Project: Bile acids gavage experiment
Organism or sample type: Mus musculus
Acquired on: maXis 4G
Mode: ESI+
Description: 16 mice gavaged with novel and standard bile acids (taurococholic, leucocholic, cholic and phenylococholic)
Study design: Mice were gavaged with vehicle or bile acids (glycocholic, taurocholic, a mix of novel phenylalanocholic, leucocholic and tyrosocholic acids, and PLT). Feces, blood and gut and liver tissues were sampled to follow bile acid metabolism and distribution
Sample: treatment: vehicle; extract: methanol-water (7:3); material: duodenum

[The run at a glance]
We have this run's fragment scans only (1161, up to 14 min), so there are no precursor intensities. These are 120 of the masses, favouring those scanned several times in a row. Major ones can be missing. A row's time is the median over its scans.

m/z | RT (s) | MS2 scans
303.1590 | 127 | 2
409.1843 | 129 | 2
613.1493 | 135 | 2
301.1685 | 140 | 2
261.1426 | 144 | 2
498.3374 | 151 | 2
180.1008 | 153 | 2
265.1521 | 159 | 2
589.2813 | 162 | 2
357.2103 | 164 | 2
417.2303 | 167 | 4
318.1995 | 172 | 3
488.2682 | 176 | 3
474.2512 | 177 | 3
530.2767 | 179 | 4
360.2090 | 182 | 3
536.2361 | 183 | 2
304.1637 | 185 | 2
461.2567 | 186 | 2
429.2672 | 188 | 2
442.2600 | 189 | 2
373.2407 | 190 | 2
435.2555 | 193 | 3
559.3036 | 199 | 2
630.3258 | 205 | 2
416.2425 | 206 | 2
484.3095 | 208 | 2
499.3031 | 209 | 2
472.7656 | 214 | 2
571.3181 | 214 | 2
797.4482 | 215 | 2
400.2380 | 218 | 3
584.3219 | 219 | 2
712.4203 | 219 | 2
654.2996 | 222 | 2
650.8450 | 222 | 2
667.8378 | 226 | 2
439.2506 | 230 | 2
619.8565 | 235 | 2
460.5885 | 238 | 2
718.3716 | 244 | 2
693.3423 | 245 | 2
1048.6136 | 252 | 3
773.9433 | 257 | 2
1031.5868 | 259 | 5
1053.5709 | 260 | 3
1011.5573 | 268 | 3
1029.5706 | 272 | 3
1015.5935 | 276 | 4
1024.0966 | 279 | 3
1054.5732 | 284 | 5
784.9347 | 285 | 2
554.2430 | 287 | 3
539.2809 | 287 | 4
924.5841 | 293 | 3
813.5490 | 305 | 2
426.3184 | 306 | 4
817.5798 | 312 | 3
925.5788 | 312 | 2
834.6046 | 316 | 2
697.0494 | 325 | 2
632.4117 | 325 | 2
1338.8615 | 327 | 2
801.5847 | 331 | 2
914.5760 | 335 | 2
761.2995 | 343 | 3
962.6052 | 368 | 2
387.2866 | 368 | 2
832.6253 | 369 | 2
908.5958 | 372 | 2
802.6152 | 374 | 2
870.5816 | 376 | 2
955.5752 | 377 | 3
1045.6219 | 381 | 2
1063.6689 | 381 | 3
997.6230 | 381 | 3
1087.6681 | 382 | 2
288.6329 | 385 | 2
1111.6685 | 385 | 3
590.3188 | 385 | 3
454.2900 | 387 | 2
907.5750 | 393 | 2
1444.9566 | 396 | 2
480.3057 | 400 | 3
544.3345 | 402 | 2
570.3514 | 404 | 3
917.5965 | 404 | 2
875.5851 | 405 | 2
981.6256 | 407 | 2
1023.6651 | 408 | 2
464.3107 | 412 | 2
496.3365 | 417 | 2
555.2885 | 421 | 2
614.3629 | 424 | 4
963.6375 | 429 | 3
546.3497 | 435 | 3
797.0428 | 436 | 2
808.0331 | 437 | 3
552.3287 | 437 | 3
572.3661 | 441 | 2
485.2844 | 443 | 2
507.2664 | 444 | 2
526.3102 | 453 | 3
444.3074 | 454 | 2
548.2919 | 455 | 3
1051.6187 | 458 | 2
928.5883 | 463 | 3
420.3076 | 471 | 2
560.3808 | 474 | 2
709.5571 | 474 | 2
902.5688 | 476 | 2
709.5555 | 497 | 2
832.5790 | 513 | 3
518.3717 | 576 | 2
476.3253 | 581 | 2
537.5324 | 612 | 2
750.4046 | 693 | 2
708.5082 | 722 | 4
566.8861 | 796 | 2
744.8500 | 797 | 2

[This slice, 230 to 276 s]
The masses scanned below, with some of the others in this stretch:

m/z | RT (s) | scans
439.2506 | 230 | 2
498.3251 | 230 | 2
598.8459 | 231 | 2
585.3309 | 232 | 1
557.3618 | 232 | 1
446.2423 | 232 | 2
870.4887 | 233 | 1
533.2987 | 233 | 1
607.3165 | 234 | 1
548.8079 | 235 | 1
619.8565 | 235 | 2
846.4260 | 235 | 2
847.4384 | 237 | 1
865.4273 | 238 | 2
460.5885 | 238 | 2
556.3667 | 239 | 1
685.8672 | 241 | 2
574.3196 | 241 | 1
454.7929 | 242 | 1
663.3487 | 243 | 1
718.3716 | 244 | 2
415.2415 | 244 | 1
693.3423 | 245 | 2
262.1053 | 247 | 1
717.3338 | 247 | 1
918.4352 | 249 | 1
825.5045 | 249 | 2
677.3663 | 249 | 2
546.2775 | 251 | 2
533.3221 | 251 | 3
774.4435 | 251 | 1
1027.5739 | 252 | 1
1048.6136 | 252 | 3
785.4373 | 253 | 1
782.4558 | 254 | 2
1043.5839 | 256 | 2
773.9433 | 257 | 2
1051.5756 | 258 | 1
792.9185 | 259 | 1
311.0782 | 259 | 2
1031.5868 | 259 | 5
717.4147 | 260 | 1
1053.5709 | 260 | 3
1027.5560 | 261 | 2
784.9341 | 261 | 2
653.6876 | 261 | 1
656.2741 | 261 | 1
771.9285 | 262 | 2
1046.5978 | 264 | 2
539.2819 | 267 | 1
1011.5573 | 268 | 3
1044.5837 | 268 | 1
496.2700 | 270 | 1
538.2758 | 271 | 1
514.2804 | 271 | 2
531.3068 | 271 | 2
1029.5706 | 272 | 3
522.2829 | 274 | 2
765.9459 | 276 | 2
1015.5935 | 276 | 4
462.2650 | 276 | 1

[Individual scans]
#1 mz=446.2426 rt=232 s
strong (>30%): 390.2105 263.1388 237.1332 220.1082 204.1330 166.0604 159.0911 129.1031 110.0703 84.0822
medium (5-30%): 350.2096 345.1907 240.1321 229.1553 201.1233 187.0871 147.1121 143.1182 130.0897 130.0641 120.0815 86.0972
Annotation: Small ions: 159.0911 C10H11N2+, 147.1121 C6H15N2O2+, 143.1182 C7H15N2O+, 130.0641 C9H8N+, 120.0815 C8H10N+, 110.0703 C5H8N3+, 86.0972 C5H12N+. Commonly read as 159.0911 (tryptophan immonium), 130.0641 (indole methylene), 120.0815 (phenylalanine immonium), though other structures fit.

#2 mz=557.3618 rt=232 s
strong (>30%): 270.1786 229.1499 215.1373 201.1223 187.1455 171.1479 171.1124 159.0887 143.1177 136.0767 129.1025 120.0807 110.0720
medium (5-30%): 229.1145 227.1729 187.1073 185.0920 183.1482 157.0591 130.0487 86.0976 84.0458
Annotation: Small ions: 143.1177 C7H15N2O+, 130.0487 C5H8NO3+, 129.1025 C6H13N2O+, 120.0807 C8H10N+. Commonly read as 120.0807 (phenylalanine immonium), though other structures fit.

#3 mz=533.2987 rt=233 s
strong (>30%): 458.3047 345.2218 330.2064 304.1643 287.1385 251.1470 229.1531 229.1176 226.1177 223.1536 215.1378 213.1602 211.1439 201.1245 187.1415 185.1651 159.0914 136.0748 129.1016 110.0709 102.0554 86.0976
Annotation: Small ions: 159.0914 C10H11N2+, 102.0554 C4H8NO2+. Commonly read as 159.0914 (tryptophan immonium), though other structures fit.

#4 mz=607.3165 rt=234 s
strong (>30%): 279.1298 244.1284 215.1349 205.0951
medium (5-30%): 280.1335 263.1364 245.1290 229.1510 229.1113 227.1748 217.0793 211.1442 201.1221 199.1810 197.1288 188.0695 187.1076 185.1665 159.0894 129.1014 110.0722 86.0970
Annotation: Small ions: 86.0970 C5H12N+. Commonly read as 86.0970 (leucine or isoleucine immonium), though other structures fit.

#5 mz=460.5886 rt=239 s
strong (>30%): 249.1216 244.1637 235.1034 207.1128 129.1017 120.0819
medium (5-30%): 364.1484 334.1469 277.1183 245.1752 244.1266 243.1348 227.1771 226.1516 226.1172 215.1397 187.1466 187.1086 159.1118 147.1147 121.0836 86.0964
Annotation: Small ions: 86.0964 C5H12N+. Commonly read as 86.0964 (leucine or isoleucine immonium), though other structures fit.

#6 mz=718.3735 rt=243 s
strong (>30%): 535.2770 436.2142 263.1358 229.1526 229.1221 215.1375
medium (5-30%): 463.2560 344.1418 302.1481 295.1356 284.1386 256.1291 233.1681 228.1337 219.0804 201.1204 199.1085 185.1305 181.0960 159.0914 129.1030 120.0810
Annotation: Small ions: 159.0914 C10H11N2+, 120.0810 C8H10N+. Commonly read as 159.0914 (tryptophan immonium), 120.0810 (phenylalanine immonium), though other structures fit.

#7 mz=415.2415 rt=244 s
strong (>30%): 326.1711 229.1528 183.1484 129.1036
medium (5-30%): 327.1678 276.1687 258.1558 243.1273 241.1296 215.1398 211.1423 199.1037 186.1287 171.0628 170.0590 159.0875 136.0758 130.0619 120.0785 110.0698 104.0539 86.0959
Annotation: Small ions: 136.0758 C8H10NO+, 86.0959 C5H12N+. Commonly read as 86.0959 (leucine or isoleucine immonium), though other structures fit.

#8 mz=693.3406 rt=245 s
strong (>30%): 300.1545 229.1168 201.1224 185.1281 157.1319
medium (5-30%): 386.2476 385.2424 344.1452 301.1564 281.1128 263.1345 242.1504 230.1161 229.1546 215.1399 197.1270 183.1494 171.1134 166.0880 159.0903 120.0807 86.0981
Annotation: Small ions: 120.0807 C8H10N+. Commonly read as 120.0807 (phenylalanine immonium), though other structures fit.

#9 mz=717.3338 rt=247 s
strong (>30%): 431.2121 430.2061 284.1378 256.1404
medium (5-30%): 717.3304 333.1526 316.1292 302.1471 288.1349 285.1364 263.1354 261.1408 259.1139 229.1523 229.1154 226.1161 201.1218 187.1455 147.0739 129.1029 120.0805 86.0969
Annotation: Small ions: 120.0805 C8H10N+, 86.0969 C5H12N+.

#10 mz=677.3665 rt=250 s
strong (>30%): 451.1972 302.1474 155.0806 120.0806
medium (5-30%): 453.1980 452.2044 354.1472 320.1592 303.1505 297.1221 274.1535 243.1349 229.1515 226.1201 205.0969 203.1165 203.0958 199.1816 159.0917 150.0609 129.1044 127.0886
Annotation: Ion C33H53N6O7S+, likely [M+H]+ of C33H52N6O7S; structure open. Likely class: Polypeptides.
Fragment ions: m/z 120.0806 C8H10N+; m/z 155.0806 C7H11N2O2+; m/z 159.0917 C10H11N2+; m/z 203.0958 C7H15N4OS+; m/z 203.1165 C12H15N2O+; m/z 205.0969 C11H13N2O2+; m/z 243.1349 C12H15N6+; m/z 274.1535 C15H20N3O2+; m/z 320.1592 C16H22N3O4+; m/z 452.2044 C26H30NO6+

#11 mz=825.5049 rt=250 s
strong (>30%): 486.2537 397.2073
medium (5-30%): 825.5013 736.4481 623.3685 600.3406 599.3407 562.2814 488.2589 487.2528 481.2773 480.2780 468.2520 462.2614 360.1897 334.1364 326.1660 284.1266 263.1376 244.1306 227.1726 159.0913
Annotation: Best ion formula, uncertain: C39H69N8O11+. This scan alone may not settle the call.
Fragment ions: m/z 159.0913 C10H11N2+; m/z 227.1726 C8H19N8+; m/z 244.1306 C11H14N7+; m/z 263.1376 C14H19N2O3+; m/z 284.1266 C17H18NO3+; m/z 360.1897 C19H26N3O4+; m/z 462.2614 C24H36N3O6+; m/z 468.2520 C19H38N3O10+; m/z 486.2537 C21H36N5O8+; m/z 562.2814 C22H40N7O10+; m/z 736.4481 C37H62N5O10+ loss of C2H7N3O; m/z 825.5013 C39H69N8O11+ precursor

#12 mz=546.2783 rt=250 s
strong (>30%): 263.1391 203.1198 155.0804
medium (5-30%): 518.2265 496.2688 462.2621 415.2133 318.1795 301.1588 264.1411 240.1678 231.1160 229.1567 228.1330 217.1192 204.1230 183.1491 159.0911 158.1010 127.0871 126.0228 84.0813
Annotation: Small ions: 159.0911 C10H11N2+, 127.0871 C6H11N2O+, 84.0813 C5H10N+. Commonly read as 159.0911 (tryptophan immonium), 84.0813 (lysine or pipecolate immonium), though other structures fit.

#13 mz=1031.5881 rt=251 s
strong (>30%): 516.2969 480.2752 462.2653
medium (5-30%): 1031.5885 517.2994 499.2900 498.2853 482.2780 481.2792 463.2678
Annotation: The ion is C52H91N2O14S2+. Likely class: Steroids and steroid derivatives.

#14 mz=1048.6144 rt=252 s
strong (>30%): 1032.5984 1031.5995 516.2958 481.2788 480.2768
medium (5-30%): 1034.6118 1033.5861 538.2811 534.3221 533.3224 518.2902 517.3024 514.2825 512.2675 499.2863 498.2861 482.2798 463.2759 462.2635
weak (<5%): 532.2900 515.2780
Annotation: The ion is C52H94N3O14S2+. Another ion of the same compound would help confirm this.
Fragment ions: m/z 1032.5984 C52H92N2O14S2+•; m/z 1033.5861 C51H91N3O14S2+•

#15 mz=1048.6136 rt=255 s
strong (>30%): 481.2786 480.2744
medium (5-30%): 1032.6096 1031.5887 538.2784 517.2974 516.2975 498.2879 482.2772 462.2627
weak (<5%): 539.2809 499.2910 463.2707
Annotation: The ion is C52H94N3O14S2+. Another ion of the same compound would help confirm this.
Fragment ions: m/z 1031.5887 C52H91N2O14S2+ loss of NH3

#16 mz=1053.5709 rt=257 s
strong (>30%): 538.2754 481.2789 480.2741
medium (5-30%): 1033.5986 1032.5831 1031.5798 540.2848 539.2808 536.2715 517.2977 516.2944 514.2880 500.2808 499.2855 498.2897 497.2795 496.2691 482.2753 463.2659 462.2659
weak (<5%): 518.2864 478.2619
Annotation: Best ion formula, uncertain: C52H90N2NaO14S2+.

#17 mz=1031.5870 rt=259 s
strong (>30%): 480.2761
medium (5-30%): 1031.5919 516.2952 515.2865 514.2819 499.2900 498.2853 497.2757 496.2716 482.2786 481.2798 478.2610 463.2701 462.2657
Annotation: The ion is C52H91N2O14S2+. Likely class: Steroids and steroid derivatives.
Fragment ions: m/z 462.2657 C26H40NO4S+; m/z 1031.5919 C52H91N2O14S2+ precursor

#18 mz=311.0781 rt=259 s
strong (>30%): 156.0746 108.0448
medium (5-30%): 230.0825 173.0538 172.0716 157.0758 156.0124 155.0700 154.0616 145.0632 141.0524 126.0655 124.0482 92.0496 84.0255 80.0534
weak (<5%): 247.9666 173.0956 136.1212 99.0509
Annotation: [M+H]+ of C12H14N4O4S, probably Sulfadimethoxine, COc1cc(NS(=O)(=O)c2ccc(N)cc2)nc(OC)n1.

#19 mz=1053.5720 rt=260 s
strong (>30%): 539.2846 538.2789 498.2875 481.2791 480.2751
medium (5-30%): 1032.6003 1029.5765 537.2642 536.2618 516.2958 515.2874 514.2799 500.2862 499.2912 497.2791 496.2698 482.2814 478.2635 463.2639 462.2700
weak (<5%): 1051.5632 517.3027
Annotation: Best ion formula, uncertain: C52H90N2NaO14S2+.
Fragment ions: m/z 1029.5765 C52H89N2O14S2+ loss of HNa

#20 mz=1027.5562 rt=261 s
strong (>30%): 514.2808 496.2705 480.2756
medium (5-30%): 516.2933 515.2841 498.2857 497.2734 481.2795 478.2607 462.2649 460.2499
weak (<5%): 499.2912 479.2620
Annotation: Best ion formula, uncertain: C52H87N2O14S2+. Another ion of the same compound would help confirm this.

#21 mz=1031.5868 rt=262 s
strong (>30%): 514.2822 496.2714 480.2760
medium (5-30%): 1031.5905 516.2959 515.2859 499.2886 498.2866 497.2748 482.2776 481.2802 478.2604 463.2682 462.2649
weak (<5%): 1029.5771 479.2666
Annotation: The ion is C52H91N2O14S2+. Likely class: Steroids and steroid derivatives.

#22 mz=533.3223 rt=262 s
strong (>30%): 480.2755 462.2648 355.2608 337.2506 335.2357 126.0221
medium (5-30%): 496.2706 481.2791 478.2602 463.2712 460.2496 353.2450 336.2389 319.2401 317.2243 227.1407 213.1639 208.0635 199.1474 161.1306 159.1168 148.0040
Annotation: [M+NH4]+ of C26H45NO7S; best candidate, uncertain: taurohyocholic acid, CC(CCC(=O)NCCS(=O)(=O)O)C1CCC2C3C(O)C(O)C4CC(O)CCC4(C)C3CCC12C. Likely class: Steroids and steroid derivatives.
Fragment ions: m/z 126.0221 C2H8NO3S+; m/z 159.1168 C12H15+; m/z 199.1474 C15H19+; m/z 208.0635 C7H14NO4S+; m/z 213.1639 C16H21+; m/z 317.2243 C16H33N2O2S+; m/z 355.2608 C24H35O2+; m/z 460.2496 C23H40O7S+•; m/z 462.2648 C26H40NO4S+; m/z 463.2712 C23H43O7S+ loss of C3H6N2; m/z 480.2755 C26H42NO5S+ loss of 2 H2O + NH3
Chance of each structure for C26H45NO7S [M+NH4]+: taurohyocholic acid, CC(CCC(=O)NCCS(=O)(=O)O)C1CCC2C3C(O)C(O)C4CC(O)CCC4(C)C3CCC12C 0.66; CC(CCC(=O)NCCS(=O)(=O)O)C1CCC2C3(O)CCC4CC(O)CCC4(C)C3CC(O)C12C 0.05; not listed 0.29

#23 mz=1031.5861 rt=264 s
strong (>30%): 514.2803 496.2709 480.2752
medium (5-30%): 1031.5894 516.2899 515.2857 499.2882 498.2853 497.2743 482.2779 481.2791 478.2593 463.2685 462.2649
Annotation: The ion is C52H91N2O14S2+. Likely class: Steroids and steroid derivatives.

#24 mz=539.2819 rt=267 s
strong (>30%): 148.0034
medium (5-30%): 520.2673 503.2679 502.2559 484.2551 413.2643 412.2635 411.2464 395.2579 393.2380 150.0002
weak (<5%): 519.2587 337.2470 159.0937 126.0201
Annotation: [M+Na]+ of C26H45NO7S; probably Taurocholic acid, CC(CCC(=O)NCCS(=O)(=O)O)C1CCC2C3C(O)CC4CC(O)CCC4(C)C3CC(O)C12C or a near isomer. The selected precursor is its M+1 isotope peak.

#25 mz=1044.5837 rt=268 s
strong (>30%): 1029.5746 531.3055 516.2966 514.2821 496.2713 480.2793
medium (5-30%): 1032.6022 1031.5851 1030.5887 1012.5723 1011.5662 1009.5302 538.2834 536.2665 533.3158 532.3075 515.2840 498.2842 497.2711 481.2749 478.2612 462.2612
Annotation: Ion C52H90N3O14S2+, likely [2M+NH4]+ of C26H43NO7S; structure open. Likely class: Steroids and steroid derivatives. Another ion of the same compound would help confirm this.

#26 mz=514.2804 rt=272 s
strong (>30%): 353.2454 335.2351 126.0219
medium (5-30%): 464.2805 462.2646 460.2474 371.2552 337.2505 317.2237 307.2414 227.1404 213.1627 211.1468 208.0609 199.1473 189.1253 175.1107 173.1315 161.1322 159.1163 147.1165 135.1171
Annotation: Elutes with scan 25, and the two masses fit one molecule, C26H43NO7S, as [2M+NH4]+ there and [M+H]+ here. That would make the ion C26H44NO7S+.
Fragment ions: m/z 126.0219 C2H8NO3S+; m/z 135.1171 C10H15+; m/z 147.1165 C11H15+; m/z 159.1163 C12H15+; m/z 161.1322 C12H17+; m/z 173.1315 C13H17+; m/z 175.1107 C12H15O+; m/z 199.1473 C15H19+; m/z 208.0609 C10H10NO4+; m/z 211.1468 C16H19+; m/z 213.1627 C16H21+; m/z 335.2351 C24H31O+; m/z 337.2505 C24H33O+; m/z 353.2454 C24H33O2+; m/z 371.2552 C24H35O3+

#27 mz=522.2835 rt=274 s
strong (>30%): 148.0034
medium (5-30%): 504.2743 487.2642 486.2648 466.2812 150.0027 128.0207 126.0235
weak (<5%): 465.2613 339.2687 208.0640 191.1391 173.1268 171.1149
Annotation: Tentative: Taurochenodeoxycholic acid (C26H45NO6S, [M+Na]+), CC(CCC(=O)NCCS(=O)(=O)O)C1CCC2C3C(O)CC4CC(O)CCC4(C)C3CCC12C, or a close isomer. Alternative with the same formula: Taurodeoxycholic acid (CC(CCC(=O)NCCS(=O)(=O)O)C1CCC2C3CCC4CC(O)CCC4(C)C3CC(O)C12C). (Steroids and steroid derivatives).
Fragment ions: m/z 150.0027 C3H4NO6+; m/z 208.0640 C7H14NO4S+; m/z 504.2743 C26H43NNaO5S+ loss of H2O

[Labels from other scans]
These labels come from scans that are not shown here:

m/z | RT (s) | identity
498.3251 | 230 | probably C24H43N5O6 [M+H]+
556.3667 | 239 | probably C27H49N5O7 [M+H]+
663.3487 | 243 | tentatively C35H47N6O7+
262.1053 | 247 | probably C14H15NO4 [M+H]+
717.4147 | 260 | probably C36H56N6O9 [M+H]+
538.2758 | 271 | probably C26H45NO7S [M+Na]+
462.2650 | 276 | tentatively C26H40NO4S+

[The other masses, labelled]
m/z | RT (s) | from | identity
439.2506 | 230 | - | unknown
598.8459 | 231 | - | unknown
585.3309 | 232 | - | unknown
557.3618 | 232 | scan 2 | unknown
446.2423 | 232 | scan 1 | unknown
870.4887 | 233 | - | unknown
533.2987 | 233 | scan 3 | unknown
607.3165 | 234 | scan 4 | unknown
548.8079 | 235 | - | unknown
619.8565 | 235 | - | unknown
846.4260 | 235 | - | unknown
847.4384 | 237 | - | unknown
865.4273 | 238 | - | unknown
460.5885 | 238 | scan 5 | unknown
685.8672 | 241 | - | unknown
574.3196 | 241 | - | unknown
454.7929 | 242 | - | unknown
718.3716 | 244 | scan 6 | unknown
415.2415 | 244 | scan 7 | unknown
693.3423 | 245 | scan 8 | unknown
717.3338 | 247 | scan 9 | unknown
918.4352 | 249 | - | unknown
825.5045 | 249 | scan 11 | tentatively C39H69N8O11+
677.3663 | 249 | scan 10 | probably C33H52N6O7S [M+H]+
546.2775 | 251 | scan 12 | unknown
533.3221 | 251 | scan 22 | tentatively taurohyocholic acid, C26H45NO7S [M+NH4]+
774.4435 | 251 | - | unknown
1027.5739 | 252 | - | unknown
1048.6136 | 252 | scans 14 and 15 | probably C52H94N3O14S2+
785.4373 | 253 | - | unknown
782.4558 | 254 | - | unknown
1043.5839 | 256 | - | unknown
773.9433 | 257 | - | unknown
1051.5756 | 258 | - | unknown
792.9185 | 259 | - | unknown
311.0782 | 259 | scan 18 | likely Sulfadimethoxine, C12H14N4O4S [M+H]+, often an added standard
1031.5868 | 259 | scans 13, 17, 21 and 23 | C52H91N2O14S2+
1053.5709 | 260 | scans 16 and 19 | tentatively C52H90N2NaO14S2+
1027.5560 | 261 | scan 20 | tentatively C52H87N2O14S2+
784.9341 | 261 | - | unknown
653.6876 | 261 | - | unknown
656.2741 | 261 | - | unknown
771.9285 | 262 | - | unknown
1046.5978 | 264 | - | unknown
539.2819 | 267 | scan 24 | perhaps an isotope peak of C26H45NNaO7S+
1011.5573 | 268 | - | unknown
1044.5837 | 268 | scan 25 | probably C26H43NO7S [2M+NH4]+
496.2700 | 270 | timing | probably [M+H-H2O]+ of the molecule that gives 1044.5837 (C26H43NO7S)
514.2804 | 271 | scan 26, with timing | probably [M+H]+ of the molecule that gives 1044.5837 (C26H43NO7S)
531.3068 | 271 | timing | probably [M+NH4]+ of the molecule that gives 1044.5837 (C26H43NO7S)
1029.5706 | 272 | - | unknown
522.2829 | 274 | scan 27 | tentatively Taurochenodeoxycholic acid or an isomer, C26H45NO6S [M+Na]+
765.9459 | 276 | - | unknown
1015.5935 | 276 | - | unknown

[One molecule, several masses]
- At 268 s, 4 masses probably come from one molecule, C26H43NO7S: 1044.5837 [2M+NH4]+, 514.2804 [M+H]+, 531.3068 [M+NH4]+ and 496.2700 [M+H-H2O]+.